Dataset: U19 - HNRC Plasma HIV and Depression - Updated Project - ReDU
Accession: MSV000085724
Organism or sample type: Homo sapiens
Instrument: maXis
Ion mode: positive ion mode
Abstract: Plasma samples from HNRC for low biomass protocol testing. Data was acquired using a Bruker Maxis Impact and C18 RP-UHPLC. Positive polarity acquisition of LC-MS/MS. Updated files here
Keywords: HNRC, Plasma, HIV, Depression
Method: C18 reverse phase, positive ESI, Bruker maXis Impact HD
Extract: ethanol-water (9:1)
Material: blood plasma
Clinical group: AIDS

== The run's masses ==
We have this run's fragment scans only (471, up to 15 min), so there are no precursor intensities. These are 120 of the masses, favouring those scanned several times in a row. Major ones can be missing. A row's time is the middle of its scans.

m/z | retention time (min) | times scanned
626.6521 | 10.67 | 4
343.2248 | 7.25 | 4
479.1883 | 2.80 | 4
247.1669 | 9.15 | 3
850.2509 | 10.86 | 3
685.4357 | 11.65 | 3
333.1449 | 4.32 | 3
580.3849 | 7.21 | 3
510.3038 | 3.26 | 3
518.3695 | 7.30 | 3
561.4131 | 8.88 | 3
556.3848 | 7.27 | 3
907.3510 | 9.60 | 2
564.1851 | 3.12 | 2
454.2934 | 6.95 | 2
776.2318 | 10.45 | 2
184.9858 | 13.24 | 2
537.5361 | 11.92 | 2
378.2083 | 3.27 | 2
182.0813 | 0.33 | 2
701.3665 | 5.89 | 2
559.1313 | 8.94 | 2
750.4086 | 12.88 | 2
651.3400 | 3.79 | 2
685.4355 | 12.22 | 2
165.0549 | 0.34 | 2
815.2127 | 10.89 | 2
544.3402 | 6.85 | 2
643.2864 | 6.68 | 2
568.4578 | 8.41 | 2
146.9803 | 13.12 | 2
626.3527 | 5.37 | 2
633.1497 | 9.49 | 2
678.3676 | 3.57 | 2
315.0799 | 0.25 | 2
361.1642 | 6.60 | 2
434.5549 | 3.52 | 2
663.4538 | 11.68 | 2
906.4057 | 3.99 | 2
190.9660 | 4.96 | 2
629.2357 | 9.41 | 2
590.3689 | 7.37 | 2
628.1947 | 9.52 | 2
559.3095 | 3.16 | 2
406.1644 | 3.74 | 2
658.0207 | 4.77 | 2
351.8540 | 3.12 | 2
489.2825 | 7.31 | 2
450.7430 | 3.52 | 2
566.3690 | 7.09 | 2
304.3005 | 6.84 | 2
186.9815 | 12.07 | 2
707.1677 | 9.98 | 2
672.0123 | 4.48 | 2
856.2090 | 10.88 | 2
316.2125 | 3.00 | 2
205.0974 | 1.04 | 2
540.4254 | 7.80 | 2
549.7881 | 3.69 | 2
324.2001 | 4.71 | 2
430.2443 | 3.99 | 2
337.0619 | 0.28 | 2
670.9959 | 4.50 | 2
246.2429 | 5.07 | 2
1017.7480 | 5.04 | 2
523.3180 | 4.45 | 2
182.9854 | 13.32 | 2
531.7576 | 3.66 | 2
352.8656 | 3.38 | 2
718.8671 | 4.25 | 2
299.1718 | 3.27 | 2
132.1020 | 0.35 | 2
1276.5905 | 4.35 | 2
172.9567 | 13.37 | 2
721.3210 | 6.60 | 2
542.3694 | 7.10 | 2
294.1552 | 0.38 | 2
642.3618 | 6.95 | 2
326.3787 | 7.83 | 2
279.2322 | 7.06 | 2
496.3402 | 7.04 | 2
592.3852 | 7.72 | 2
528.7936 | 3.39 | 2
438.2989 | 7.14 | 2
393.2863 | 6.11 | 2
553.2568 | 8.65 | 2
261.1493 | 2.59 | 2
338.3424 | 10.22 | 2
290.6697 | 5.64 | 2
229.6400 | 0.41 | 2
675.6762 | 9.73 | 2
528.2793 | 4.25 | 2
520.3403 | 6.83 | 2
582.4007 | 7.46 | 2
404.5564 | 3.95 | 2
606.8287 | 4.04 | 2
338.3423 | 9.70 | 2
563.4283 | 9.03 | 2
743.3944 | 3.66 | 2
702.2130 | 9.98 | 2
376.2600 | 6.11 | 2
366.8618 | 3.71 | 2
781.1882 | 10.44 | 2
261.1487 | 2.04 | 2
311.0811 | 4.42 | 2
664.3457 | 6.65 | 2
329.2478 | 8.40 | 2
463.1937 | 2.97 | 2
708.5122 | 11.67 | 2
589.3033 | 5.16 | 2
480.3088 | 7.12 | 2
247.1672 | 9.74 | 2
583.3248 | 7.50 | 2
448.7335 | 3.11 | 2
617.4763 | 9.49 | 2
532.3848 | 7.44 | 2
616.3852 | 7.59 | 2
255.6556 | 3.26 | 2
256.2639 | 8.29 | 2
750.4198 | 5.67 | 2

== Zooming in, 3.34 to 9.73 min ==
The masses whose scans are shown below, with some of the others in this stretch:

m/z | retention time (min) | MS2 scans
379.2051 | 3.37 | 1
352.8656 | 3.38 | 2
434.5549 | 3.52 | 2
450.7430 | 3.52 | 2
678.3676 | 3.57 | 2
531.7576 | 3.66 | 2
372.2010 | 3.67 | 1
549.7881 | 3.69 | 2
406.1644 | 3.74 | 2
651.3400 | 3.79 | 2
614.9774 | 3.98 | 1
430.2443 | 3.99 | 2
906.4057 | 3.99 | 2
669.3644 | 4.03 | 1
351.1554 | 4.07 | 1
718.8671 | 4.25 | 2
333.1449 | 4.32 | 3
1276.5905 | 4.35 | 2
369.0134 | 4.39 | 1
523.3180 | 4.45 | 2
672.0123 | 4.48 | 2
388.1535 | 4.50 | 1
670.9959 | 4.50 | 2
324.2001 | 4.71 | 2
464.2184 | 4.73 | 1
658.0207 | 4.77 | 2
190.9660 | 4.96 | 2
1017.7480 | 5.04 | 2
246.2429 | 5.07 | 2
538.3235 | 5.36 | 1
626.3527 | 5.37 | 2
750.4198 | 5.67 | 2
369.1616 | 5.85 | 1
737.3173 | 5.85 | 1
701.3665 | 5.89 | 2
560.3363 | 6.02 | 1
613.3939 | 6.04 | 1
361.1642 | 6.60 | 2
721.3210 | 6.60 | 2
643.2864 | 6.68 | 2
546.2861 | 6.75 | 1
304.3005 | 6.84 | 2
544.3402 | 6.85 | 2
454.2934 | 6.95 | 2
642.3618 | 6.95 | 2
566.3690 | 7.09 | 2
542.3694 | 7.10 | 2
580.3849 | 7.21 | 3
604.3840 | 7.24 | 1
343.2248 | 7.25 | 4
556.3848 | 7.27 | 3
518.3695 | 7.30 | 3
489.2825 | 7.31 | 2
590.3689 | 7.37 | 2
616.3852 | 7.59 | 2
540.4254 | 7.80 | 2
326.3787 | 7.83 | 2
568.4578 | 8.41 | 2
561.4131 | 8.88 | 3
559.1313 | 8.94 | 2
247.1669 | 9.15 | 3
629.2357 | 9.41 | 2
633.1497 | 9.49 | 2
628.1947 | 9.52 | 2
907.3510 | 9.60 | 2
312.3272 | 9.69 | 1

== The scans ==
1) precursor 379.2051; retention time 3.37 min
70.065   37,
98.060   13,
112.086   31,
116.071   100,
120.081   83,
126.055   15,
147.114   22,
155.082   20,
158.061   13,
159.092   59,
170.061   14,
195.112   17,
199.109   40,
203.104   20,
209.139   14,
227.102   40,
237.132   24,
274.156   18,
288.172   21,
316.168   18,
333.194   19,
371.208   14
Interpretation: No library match. No confident formula. Low-mass fragments fit 159.092 C10H11N2+, 155.082 C7H11N2O2+, 120.081 C8H10N+, 116.071 C5H10NO2+, 98.060 C5H8NO+, 70.065 C4H8N+. Often a marker: 159.092 (tryptophan immonium), 120.081 (phenylalanine immonium), 70.065 (proline immonium); isomers are possible.

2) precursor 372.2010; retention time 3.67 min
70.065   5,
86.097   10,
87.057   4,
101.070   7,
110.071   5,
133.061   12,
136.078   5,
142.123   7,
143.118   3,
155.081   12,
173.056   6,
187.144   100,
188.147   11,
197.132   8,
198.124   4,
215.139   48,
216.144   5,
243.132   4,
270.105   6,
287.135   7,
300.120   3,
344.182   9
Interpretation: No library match. No confident formula. Low-mass fragments fit 142.123 C8H16NO+, 86.097 C5H12N+, 70.065 C4H8N+.

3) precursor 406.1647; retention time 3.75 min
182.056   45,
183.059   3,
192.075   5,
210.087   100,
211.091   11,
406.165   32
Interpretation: Ion formula probably C19H25ClN5O3+.
Peak assignments:
  182.056 = C7H8N3O3+
  210.087 = C9H12N3O3+
  406.165 = C19H25ClN5O3+ precursor

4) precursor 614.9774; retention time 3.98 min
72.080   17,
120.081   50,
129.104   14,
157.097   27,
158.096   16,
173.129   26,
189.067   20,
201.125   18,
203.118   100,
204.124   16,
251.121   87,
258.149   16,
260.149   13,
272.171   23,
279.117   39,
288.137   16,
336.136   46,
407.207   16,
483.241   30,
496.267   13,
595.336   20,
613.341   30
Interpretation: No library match. No confident formula. Low-mass fragments fit 173.129 C8H17N2O2+, 157.097 C7H13N2O2+, 120.081 C8H10N+. Often a marker: 120.081 (phenylalanine immonium); isomers are possible.

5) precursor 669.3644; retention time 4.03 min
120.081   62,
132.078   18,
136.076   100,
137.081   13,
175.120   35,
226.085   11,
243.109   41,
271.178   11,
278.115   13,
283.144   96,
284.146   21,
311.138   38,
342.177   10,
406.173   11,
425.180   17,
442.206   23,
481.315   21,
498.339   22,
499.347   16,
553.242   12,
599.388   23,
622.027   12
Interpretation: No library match. No confident formula. Low-mass fragments fit 136.076 C8H10NO+, 120.081 C8H10N+. Often a marker: 136.076 (tyrosine immonium), 120.081 (phenylalanine immonium); isomers are possible.

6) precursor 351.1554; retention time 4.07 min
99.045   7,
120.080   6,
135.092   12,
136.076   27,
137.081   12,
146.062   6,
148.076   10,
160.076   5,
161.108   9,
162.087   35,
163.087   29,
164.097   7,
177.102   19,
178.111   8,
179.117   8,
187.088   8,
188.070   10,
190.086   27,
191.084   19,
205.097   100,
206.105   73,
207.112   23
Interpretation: Ion formula probably C17H23N2O6+.
Peak assignments:
  99.045 = C5H7O2+
  135.092 = C8H11N2+
  136.076 = C8H10NO+
  148.076 = C9H10NO+
  160.076 = C10H10NO+
  161.108 = C10H13N2+
  163.087 = C9H11N2O+
  177.102 = C10H13N2O+
  179.117 = C10H15N2O+
  187.088 = C11H11N2O+
  188.070 = C11H10NO2+
  190.086 = C11H12NO2+
  205.097 = C11H13N2O2+
  206.105 = C11H14N2O2+•

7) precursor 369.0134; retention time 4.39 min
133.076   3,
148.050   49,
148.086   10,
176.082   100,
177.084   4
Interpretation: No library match. No confident formula.

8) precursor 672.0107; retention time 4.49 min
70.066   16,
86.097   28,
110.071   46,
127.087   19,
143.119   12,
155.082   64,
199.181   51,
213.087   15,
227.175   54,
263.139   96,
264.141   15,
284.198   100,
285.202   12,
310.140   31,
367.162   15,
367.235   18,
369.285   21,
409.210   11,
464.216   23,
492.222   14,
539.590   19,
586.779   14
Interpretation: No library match. No confident formula. Low-mass fragments fit 155.082 C7H11N2O2+, 127.087 C6H11N2O+, 110.071 C5H8N3+, 86.097 C5H12N+. Often a marker: 110.071 (histidine immonium), 86.097 (leucine or isoleucine immonium); isomers are possible.

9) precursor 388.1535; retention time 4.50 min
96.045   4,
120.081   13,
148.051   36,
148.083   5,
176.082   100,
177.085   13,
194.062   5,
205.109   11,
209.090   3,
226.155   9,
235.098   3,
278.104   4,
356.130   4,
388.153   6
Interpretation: Tentatively 4'-hydroxytrazodone, O=c1n(CCCN2CCN(c3ccc(O)c(Cl)c3)CC2)nc2ccccn12 or a related isomer (C19H22ClN5O2, [M+H]+). Class: Diazinanes.
Peak assignments:
  96.045 = C5H6NO+
  120.081 = C8H10N+
  148.051 = C7H6N3O+
  176.082 = C9H10N3O+
  205.109 = C10H13N4O+
  226.155 = C11H20N3O2+
  388.153 = C19H23ClN5O2+ precursor
Candidates for C19H22ClN5O2 [M+H]+, with the chance of each:
  0.36 4'-hydroxytrazodone, O=c1n(CCCN2CCN(c3ccc(O)c(Cl)c3)CC2)nc2ccccn12
  0.04 O=c1n(CCC[N+]2([O-])CCN(c3cccc(Cl)c3)CC2)nc2ccccn12
  0.60 not listed

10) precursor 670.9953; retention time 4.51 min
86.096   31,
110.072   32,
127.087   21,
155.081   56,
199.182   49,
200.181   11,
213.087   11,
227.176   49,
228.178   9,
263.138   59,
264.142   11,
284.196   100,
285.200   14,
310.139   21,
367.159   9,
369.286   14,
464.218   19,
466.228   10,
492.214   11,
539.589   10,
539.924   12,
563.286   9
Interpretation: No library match. No confident formula. Low-mass fragments fit 127.087 C6H11N2O+, 86.096 C5H12N+. Often a marker: 86.096 (leucine or isoleucine immonium); isomers are possible.

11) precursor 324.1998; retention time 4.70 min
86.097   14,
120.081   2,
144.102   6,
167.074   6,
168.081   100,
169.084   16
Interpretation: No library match. Tentative formulas, best first: C18H30NO2S+, score 0.38. Low-mass fragments fit 144.102 C7H14NO2+, 86.097 C5H12N+.

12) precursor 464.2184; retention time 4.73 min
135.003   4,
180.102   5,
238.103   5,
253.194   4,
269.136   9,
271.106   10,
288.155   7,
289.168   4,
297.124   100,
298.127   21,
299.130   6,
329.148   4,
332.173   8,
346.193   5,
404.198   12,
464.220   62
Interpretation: Ion C26H30N3O5+, likely [M+H]+ of C26H29N3O5; structure open. Class: Tetrapyrroles and derivatives.
Peak assignments:
  180.102 = C10H14NO2+
  288.155 = C12H22N3O5+
  297.124 = C17H17N2O3+
  404.198 = C24H26N3O3+ (loss of C2H4O2)
  464.220 = C26H30N3O5+ precursor

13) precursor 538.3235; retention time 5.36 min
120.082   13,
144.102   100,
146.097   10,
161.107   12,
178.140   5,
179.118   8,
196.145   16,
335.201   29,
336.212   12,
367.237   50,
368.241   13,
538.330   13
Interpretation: Likely COC(=O)NC(C(=O)NNCC(O)C(Cc1ccccc1)NC(=O)C(NC(=O)OC)C(C)(C)C)C(C)(C)C (C26H43N5O7, [M+H]+). Class: Carboxylic acids and derivatives.
Peak assignments:
  120.082 = C8H10N+
  144.102 = C7H14NO2+ from *C(NC(=O)OC)C(C)(C)C
  146.097 = C10H12N+
  161.107 = C10H13N2+
  179.118 = C10H15N2O+
  196.145 = C10H18N3O+
  335.201 = C23H27O2+
  367.237 = C20H33NO5+•
  538.330 = C26H44N5O7+ precursor
Candidates for C26H43N5O7 [M+H]+, with the chance of each:
  0.76 COC(=O)NC(C(=O)NNCC(O)C(Cc1ccccc1)NC(=O)C(NC(=O)OC)C(C)(C)C)C(C)(C)C
  0.24 not listed

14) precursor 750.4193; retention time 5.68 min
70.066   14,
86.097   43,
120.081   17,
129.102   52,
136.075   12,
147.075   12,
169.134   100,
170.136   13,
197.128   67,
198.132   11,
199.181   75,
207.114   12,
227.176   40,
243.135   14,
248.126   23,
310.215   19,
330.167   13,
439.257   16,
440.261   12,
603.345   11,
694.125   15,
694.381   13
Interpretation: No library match. No confident formula. Low-mass fragments fit 169.134 C9H17N2O+, 129.102 C6H13N2O+, 120.081 C8H10N+. Often a marker: 120.081 (phenylalanine immonium); isomers are possible.

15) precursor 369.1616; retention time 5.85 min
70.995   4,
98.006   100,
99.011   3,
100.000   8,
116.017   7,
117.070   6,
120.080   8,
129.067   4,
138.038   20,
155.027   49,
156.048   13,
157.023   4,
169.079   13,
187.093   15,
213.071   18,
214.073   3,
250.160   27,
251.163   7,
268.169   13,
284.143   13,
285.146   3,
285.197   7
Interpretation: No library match. No confident formula. Low-mass fragments fit 120.080 C8H10N+, 117.070 C9H9+.

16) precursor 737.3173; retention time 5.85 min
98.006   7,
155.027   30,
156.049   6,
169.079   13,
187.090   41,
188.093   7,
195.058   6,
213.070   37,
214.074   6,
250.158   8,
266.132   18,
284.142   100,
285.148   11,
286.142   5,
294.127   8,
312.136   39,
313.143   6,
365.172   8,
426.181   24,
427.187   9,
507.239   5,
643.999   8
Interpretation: [M+H]+ of C37H48N6O6S2; best candidate, uncertain: Hydroxy Ritonavir, CC(C)C(NC(=O)N(C)Cc1csc(C(C)(C)O)n1)C(=O)NC(Cc1ccccc1)CC(O)C(Cc1ccccc1)NC(=O)OCc1cncs1. Class: Carboxylic acids and derivatives.
Peak assignments:
  98.006 = C4H4NS+
  155.027 = C6H7N2OS+
  156.049 = C7H10NOS+
  169.079 = C8H13N2S+
  187.090 = C8H15N2OS+
  250.158 = C10H24N3O2S+
  266.132 = C13H20N3OS+
  284.142 = C13H22N3O2S+
Candidates for C37H48N6O6S2 [M+H]+, with the chance of each:
  0.67 Hydroxy Ritonavir, CC(C)C(NC(=O)N(C)Cc1csc(C(C)(C)O)n1)C(=O)NC(Cc1ccccc1)CC(O)C(Cc1ccccc1)NC(=O)OCc1cncs1
  0.33 not listed

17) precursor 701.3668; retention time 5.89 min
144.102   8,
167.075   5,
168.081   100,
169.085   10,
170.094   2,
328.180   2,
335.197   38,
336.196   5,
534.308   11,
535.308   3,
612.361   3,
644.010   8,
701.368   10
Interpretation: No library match. No confident formula.

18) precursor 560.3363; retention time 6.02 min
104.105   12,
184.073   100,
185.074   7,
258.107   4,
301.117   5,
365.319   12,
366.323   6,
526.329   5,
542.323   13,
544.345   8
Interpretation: Ion C28H51NO8P+, likely [M+H]+ of C28H50NO8P; structure open. Class: Glycerophospholipids.
Peak assignments:
  184.073 = C5H15NO4P+
  365.319 = C20H46O3P+

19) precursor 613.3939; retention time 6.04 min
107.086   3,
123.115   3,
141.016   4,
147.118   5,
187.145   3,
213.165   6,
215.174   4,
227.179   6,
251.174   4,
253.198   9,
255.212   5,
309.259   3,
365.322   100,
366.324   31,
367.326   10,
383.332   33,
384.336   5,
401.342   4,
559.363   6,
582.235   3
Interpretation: Ion C33H57O10+, likely [M+H]+ of C33H56O10; structure open. Some main peaks are unassigned, so the spectrum may be mixed.

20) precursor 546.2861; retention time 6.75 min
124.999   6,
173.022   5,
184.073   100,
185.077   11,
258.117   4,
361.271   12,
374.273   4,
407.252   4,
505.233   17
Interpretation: Ion formula probably C26H45NO9P+.
Peak assignments:
  173.022 = C3H10O6P+
  184.073 = C5H15NO4P+

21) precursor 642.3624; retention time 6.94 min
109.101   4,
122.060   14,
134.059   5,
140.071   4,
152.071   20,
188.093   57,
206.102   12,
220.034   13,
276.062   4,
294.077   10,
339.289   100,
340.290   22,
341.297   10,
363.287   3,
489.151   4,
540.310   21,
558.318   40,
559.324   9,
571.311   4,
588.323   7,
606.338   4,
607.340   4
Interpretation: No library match. No confident formula. Low-mass fragments fit 152.071 C8H10NO2+, 122.060 C7H8NO+.

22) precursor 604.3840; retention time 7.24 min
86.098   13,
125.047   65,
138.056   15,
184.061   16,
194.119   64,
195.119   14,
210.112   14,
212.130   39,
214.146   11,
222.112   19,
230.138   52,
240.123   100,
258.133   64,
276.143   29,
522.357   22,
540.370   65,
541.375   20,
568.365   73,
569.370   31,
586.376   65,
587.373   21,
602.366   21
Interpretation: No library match. No confident formula.

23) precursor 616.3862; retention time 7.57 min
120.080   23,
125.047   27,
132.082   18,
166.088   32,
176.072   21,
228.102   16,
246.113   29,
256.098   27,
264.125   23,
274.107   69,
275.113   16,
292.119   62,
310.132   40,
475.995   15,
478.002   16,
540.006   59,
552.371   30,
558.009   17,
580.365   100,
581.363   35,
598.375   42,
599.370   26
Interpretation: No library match. No confident formula. Neutral losses: H2O to 598.375, 2 H2O to 580.365, CH2O2 + H2O to 552.371. Low-mass fragments fit 120.080 C8H10N+. Often a marker: 120.080 (phenylalanine immonium); isomers are possible.

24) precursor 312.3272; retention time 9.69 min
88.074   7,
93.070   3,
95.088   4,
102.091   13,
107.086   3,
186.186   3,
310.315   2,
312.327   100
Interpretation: Ion formula probably C20H42NO+.
Peak assignments:
  93.070 = C7H9+
  102.091 = C5H12NO+
  107.086 = C8H11+
  186.186 = C11H24NO+
  312.327 = C20H42NO+ precursor

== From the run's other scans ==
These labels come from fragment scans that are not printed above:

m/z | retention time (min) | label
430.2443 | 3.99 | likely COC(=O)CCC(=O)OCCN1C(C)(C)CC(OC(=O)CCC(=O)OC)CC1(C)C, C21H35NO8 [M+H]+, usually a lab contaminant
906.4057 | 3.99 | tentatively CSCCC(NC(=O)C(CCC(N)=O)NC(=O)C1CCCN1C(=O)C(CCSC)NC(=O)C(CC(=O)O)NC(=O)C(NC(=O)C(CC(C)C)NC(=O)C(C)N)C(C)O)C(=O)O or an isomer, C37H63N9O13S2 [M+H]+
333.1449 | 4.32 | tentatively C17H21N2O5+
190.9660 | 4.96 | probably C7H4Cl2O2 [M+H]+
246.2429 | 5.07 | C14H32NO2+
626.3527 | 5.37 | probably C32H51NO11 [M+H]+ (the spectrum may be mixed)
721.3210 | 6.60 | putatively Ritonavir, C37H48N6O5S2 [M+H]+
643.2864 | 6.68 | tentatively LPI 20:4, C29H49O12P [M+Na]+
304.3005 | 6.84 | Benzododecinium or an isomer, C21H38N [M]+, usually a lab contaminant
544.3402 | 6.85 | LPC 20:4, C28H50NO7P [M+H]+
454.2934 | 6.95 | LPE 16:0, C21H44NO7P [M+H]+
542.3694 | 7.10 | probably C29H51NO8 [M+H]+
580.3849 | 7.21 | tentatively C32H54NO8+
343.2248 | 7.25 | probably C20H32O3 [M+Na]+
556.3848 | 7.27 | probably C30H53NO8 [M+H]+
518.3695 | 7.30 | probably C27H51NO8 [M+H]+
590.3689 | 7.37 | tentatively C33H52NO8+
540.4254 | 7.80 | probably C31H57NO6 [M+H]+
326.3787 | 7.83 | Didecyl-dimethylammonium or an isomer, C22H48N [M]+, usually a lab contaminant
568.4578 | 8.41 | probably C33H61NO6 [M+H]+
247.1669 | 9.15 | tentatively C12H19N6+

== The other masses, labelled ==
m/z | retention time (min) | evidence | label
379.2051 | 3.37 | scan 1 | unknown
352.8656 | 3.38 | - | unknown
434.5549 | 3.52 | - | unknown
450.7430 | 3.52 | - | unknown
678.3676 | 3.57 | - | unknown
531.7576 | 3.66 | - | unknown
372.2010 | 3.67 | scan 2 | unknown
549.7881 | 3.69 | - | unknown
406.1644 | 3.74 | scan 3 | tentatively C19H25ClN5O3+
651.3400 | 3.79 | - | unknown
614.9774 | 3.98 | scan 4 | unknown
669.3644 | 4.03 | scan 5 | unknown
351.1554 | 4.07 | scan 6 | tentatively C17H23N2O6+
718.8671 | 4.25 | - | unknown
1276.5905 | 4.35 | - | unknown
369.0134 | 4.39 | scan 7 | unknown
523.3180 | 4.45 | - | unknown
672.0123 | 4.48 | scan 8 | unknown
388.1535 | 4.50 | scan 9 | tentatively 4'-hydroxytrazodone or an isomer, C19H22ClN5O2 [M+H]+
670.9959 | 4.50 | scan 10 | unknown
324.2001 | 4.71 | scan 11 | unknown
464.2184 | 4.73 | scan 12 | probably C26H29N3O5 [M+H]+
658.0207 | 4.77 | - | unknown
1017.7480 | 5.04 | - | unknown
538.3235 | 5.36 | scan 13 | likely COC(=O)NC(C(=O)NNCC(O)C(Cc1ccccc1)NC(=O)C(NC(=O)OC)C(C)(C)C)C(C)(C)C, C26H43N5O7 [M+H]+
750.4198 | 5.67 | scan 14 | unknown
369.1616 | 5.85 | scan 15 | unknown
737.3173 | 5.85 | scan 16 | tentatively Hydroxy Ritonavir, C37H48N6O6S2 [M+H]+
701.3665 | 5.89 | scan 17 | unknown
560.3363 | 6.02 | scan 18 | probably C28H50NO8P [M+H]+
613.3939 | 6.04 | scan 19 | probably C33H56O10 [M+H]+ (the spectrum may be mixed)
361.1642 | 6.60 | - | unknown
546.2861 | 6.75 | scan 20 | tentatively C26H45NO9P+
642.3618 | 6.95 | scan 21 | unknown
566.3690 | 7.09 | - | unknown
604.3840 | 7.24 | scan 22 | unknown
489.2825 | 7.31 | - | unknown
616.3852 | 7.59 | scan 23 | unknown
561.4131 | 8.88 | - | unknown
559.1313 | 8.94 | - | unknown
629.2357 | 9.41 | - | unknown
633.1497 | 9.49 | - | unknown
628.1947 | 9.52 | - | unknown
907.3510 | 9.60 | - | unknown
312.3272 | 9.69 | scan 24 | tentatively C20H42NO+